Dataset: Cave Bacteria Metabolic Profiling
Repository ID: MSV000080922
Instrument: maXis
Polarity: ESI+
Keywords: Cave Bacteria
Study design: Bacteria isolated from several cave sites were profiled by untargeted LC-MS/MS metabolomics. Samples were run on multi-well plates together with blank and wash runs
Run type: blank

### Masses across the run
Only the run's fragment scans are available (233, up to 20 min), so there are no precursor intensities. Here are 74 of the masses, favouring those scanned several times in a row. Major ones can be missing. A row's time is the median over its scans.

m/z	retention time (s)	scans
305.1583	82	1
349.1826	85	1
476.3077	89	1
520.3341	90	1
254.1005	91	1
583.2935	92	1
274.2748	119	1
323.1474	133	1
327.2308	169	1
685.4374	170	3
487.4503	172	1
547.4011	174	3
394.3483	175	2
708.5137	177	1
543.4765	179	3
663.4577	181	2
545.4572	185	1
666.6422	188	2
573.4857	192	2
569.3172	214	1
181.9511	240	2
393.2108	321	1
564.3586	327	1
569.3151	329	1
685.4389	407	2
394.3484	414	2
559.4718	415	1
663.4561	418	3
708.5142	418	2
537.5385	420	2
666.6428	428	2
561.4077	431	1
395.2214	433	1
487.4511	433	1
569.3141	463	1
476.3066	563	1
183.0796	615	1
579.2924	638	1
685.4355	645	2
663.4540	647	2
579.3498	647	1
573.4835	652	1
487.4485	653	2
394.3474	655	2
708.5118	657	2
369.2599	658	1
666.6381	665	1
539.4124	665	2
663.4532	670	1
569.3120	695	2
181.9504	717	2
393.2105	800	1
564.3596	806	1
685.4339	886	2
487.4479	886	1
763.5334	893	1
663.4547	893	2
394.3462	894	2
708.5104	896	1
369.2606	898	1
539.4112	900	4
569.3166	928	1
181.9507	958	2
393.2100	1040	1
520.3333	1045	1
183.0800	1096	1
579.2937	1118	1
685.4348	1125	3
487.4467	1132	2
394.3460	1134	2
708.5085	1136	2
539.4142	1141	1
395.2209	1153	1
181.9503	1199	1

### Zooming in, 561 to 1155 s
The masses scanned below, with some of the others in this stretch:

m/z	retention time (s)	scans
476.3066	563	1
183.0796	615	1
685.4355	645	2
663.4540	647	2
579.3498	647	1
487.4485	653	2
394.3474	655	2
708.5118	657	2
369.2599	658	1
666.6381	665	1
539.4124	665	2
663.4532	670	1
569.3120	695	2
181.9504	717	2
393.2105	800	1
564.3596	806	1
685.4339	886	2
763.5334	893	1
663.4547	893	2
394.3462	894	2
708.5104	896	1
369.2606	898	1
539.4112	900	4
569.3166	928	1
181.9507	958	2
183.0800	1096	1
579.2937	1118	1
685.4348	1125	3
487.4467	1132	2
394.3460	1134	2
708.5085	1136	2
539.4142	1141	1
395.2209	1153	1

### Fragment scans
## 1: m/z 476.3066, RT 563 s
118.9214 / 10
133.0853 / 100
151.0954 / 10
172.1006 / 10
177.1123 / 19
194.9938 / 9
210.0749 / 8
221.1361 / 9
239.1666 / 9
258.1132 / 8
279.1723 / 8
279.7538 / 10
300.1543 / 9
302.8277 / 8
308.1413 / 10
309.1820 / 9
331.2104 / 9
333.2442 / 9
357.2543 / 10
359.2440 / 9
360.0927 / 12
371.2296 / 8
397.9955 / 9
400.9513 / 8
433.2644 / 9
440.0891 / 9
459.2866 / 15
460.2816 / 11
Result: [M+NH4]+ of C20H42O11, probably decaethylene glycol, OCCOCCOCCOCCOCCOCCOCCOCCOCCOCCO. Estimated probability 0.79.
Possible structures for C20H42O11 [M+NH4]+ (probability):
  decaethylene glycol, OCCOCCOCCOCCOCCOCCOCCOCCOCCOCCO, p=79%
  other, p=21%
Assigned peaks:
  133.0853: C6H13O3+ from *CCOCCOCCO
  151.0954: C6H15O4+ from *OCCOCCOCCO
  177.1123: C8H17O4+ from *CCOCCOCCOCCO
  210.0749: C10H12NO4+
  221.1361: C10H21O5+ from *CCOCCOCCOCCOCCO
  331.2104: C17H31O6+
  359.2440: C19H35O6+
  371.2296: C16H35O9+ from *OCCOCCOCCOCCOCCOCCOCCOCCO

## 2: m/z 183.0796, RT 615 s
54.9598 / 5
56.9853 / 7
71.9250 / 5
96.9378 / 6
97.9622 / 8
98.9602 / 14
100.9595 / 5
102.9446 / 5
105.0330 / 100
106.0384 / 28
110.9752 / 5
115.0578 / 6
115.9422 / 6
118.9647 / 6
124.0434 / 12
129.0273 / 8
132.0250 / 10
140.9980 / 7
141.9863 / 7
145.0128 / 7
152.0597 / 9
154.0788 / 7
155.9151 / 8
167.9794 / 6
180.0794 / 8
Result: [M+H]+ of C13H10O; best candidate, uncertain: Benzophenone, O=C(c1ccccc1)c1ccccc1. Estimated probability 0.70. Likely class: Benzene and substituted derivatives. This scan alone may not settle the call.
Possible structures for C13H10O [M+H]+ (probability):
  Benzophenone, O=C(c1ccccc1)c1ccccc1, p=70%
  1-phenylhepta-3,5-diyn-1-one, CC#CC#CCC(=O)c1ccccc1, p=6%
  2-cyclopenta-2,4-dien-1-ylidene-1-phenylethanone, O=C(C=C1C=CC=C1)c1ccccc1, p=4%
  C=C1C=CC=C1C(=O)c1ccccc1 (in silico), p=3%
  other, p=17%
Assigned peaks:
  105.0330: C7H5O+ (C6H6 lost)

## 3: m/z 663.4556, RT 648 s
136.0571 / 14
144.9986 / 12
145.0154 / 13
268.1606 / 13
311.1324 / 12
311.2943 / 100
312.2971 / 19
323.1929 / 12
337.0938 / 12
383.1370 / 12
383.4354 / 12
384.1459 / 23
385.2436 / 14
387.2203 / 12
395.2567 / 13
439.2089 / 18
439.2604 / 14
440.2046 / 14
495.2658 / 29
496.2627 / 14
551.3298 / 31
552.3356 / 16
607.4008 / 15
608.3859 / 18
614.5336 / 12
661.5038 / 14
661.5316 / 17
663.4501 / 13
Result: Ion formula probably C42H64O4P+. This spectrum alone may not be enough to confirm it.

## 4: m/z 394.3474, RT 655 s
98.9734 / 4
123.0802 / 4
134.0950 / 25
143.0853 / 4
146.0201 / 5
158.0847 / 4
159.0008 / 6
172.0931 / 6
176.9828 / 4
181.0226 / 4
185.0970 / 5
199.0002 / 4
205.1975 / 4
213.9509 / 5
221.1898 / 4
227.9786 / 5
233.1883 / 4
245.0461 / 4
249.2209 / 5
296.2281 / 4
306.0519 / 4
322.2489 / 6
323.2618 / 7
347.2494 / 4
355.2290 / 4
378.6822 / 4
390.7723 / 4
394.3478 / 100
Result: Ion formula probably C28H44N+. This scan alone may not settle the call.

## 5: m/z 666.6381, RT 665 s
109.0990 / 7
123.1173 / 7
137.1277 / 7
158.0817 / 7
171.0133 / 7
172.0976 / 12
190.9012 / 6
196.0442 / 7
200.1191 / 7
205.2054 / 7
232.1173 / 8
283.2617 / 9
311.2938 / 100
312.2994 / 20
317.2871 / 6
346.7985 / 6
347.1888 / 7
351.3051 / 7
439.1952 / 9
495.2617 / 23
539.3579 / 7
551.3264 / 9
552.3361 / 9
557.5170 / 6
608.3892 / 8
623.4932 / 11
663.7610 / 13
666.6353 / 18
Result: Ion formula probably C42H84NO4+. Estimated probability 0.57.
Possible structures for C42H84NO4 [M]+ (probability):
  dimethylbis[2-(octadecanoyloxy)ethyl]azanium, CCCCCCCCCCCCCCCCCC(=O)OCC[N+](C)(C)CCOC(=O)CCCCCCCCCCCCCCCCC, p=10%
  other, p=90%
Assigned peaks:
  123.1173: C9H15+
  158.0817: C7H12NO3+
  172.0976: C8H14NO3+
  283.2617: C18H35O2+
  311.2938: C20H39O2+
  317.2871: C22H37O+
  351.3051: C26H39+
  666.6353: C42H84NO4+ precursor

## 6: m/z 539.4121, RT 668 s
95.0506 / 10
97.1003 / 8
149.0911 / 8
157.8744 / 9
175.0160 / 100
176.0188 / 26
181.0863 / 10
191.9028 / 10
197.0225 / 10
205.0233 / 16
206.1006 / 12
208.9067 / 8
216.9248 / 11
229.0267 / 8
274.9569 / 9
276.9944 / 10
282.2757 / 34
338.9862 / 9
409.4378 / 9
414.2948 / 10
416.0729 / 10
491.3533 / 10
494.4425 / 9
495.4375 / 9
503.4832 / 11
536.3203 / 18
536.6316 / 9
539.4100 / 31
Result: Fragments with one fitting formula: 97.1003 C7H13+. No formula scored well. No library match.

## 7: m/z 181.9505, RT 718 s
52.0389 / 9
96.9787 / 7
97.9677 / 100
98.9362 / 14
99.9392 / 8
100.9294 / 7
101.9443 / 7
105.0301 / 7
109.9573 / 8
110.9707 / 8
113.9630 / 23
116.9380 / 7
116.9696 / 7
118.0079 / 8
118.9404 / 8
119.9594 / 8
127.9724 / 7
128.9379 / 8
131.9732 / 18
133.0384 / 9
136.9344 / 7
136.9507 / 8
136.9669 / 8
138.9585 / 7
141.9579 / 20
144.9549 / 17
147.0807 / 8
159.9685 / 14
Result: Likely inorganic or metal-containing ion. This scan alone may not settle the call. Estimated probability 0.78.

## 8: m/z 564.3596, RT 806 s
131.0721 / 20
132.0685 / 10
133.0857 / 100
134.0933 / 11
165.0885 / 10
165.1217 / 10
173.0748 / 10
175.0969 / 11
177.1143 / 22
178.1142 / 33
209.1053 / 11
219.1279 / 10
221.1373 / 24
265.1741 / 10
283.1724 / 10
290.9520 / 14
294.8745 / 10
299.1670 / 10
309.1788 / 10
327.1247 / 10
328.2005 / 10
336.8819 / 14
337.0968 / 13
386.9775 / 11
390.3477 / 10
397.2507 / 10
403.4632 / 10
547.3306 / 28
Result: Composition C24H54NO13+; not identified further. Estimated probability 0.90. Likely class: Organooxygen compounds.
Assigned peaks:
  131.0721: C6H11O3+
  133.0857: C6H13O3+
  175.0969: C8H15O4+
  221.1373: C10H21O5+
  328.2005: C13H30NO8+
  337.0968: C9H21O13+
  547.3306: C24H51O13+ (NH3 lost)

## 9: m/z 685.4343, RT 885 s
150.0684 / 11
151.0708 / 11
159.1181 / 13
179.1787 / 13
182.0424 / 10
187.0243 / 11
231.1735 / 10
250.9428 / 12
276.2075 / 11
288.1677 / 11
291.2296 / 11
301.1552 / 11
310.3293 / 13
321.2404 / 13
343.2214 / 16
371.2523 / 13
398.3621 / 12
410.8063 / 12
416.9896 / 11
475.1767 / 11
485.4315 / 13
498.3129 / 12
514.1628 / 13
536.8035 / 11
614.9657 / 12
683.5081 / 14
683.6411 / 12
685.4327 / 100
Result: Ion formula probably C42H63NaO4P+. This ion alone may not settle the call.

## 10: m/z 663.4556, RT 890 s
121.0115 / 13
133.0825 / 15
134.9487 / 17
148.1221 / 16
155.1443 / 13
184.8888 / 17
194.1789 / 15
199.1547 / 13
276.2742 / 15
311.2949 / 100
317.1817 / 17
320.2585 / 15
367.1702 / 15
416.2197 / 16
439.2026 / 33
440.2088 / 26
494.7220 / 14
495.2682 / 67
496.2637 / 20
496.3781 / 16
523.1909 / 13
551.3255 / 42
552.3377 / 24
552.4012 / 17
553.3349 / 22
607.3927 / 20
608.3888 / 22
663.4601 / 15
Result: Ion formula probably C42H64O4P+.

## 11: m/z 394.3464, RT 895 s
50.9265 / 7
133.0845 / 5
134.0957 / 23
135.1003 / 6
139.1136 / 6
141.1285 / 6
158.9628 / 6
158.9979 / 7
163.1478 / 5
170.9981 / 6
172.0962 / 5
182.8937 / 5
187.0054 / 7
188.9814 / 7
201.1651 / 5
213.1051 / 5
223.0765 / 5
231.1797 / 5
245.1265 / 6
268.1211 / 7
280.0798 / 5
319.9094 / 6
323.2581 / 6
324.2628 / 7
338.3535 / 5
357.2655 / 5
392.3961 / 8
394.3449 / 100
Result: Ion formula probably C28H44N+. This scan alone may not settle the call.

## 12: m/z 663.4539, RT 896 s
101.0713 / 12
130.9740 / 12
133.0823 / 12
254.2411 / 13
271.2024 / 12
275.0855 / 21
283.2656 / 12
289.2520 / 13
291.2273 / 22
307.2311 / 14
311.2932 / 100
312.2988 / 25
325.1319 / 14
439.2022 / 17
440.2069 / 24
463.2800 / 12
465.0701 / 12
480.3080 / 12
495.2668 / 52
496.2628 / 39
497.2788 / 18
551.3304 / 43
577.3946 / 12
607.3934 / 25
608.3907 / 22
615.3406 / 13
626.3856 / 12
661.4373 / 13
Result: Ion formula probably C42H64O4P+.

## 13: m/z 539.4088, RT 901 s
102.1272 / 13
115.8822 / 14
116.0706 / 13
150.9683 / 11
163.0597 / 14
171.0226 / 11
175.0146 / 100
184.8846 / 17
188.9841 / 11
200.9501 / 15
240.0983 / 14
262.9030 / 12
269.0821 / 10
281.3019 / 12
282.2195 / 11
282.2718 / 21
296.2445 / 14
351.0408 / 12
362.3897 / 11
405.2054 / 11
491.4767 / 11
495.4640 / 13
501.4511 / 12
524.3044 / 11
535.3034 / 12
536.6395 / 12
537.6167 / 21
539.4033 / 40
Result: Fragments with one fitting formula: 116.0706 C5H10NO2+, 102.1272 C6H16N+. No formula scored well. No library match.

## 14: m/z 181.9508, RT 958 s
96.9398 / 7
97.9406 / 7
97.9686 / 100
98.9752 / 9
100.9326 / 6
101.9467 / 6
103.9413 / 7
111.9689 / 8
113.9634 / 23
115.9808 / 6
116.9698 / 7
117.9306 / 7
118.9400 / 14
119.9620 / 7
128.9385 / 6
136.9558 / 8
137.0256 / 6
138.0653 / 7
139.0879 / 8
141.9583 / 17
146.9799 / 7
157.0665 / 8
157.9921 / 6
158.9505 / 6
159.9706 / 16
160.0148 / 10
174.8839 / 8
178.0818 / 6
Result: Likely inorganic or metal-containing ion. This scan alone may not settle the call. Estimated probability 0.78.

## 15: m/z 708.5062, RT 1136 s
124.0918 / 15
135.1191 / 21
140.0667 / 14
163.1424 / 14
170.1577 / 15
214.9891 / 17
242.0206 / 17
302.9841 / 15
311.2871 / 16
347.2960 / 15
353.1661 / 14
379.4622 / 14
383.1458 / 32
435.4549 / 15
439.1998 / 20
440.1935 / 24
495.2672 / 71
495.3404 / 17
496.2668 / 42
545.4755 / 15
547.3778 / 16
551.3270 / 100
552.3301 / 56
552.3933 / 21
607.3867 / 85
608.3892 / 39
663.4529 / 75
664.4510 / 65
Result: Mass differences fit C2H7N to 663.4529. Fragments with one fitting formula: 163.1424 C7H19N2O2+. Formula candidates: C37H76NO7P2+ 0.14. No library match.

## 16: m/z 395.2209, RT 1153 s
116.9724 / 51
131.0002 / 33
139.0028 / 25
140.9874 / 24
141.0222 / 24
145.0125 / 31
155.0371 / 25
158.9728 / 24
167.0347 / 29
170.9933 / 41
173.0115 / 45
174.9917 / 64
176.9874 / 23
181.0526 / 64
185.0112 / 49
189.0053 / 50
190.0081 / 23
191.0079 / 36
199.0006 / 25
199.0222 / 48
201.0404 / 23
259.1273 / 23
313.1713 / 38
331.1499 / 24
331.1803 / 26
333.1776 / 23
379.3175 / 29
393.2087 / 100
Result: Formula candidates: C17H35N2O6S+ 0.10. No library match.

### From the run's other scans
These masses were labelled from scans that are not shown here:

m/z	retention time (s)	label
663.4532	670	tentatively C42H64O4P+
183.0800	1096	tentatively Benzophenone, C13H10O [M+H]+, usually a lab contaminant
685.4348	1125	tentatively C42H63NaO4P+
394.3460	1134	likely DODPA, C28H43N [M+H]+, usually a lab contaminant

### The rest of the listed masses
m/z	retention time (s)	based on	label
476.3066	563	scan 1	likely decaethylene glycol, C20H42O11 [M+NH4]+, usually a lab contaminant
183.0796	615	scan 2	tentatively Benzophenone, C13H10O [M+H]+, usually a lab contaminant
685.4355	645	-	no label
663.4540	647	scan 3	tentatively C42H64O4P+
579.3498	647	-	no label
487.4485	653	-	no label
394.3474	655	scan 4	tentatively C28H44N+
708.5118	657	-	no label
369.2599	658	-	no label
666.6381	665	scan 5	tentatively C42H84NO4+
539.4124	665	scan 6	no label
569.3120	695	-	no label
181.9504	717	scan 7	probably an inorganic or metal-containing ion
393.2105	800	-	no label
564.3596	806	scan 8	C24H54NO13+
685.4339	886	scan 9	tentatively C42H63NaO4P+
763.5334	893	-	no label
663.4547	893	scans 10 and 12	tentatively C42H64O4P+
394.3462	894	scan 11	tentatively C28H44N+
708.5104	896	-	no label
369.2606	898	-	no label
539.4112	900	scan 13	no label
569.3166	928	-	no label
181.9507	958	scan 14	probably an inorganic or metal-containing ion
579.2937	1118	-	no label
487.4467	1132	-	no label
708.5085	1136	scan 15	no label
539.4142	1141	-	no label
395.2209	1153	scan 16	no label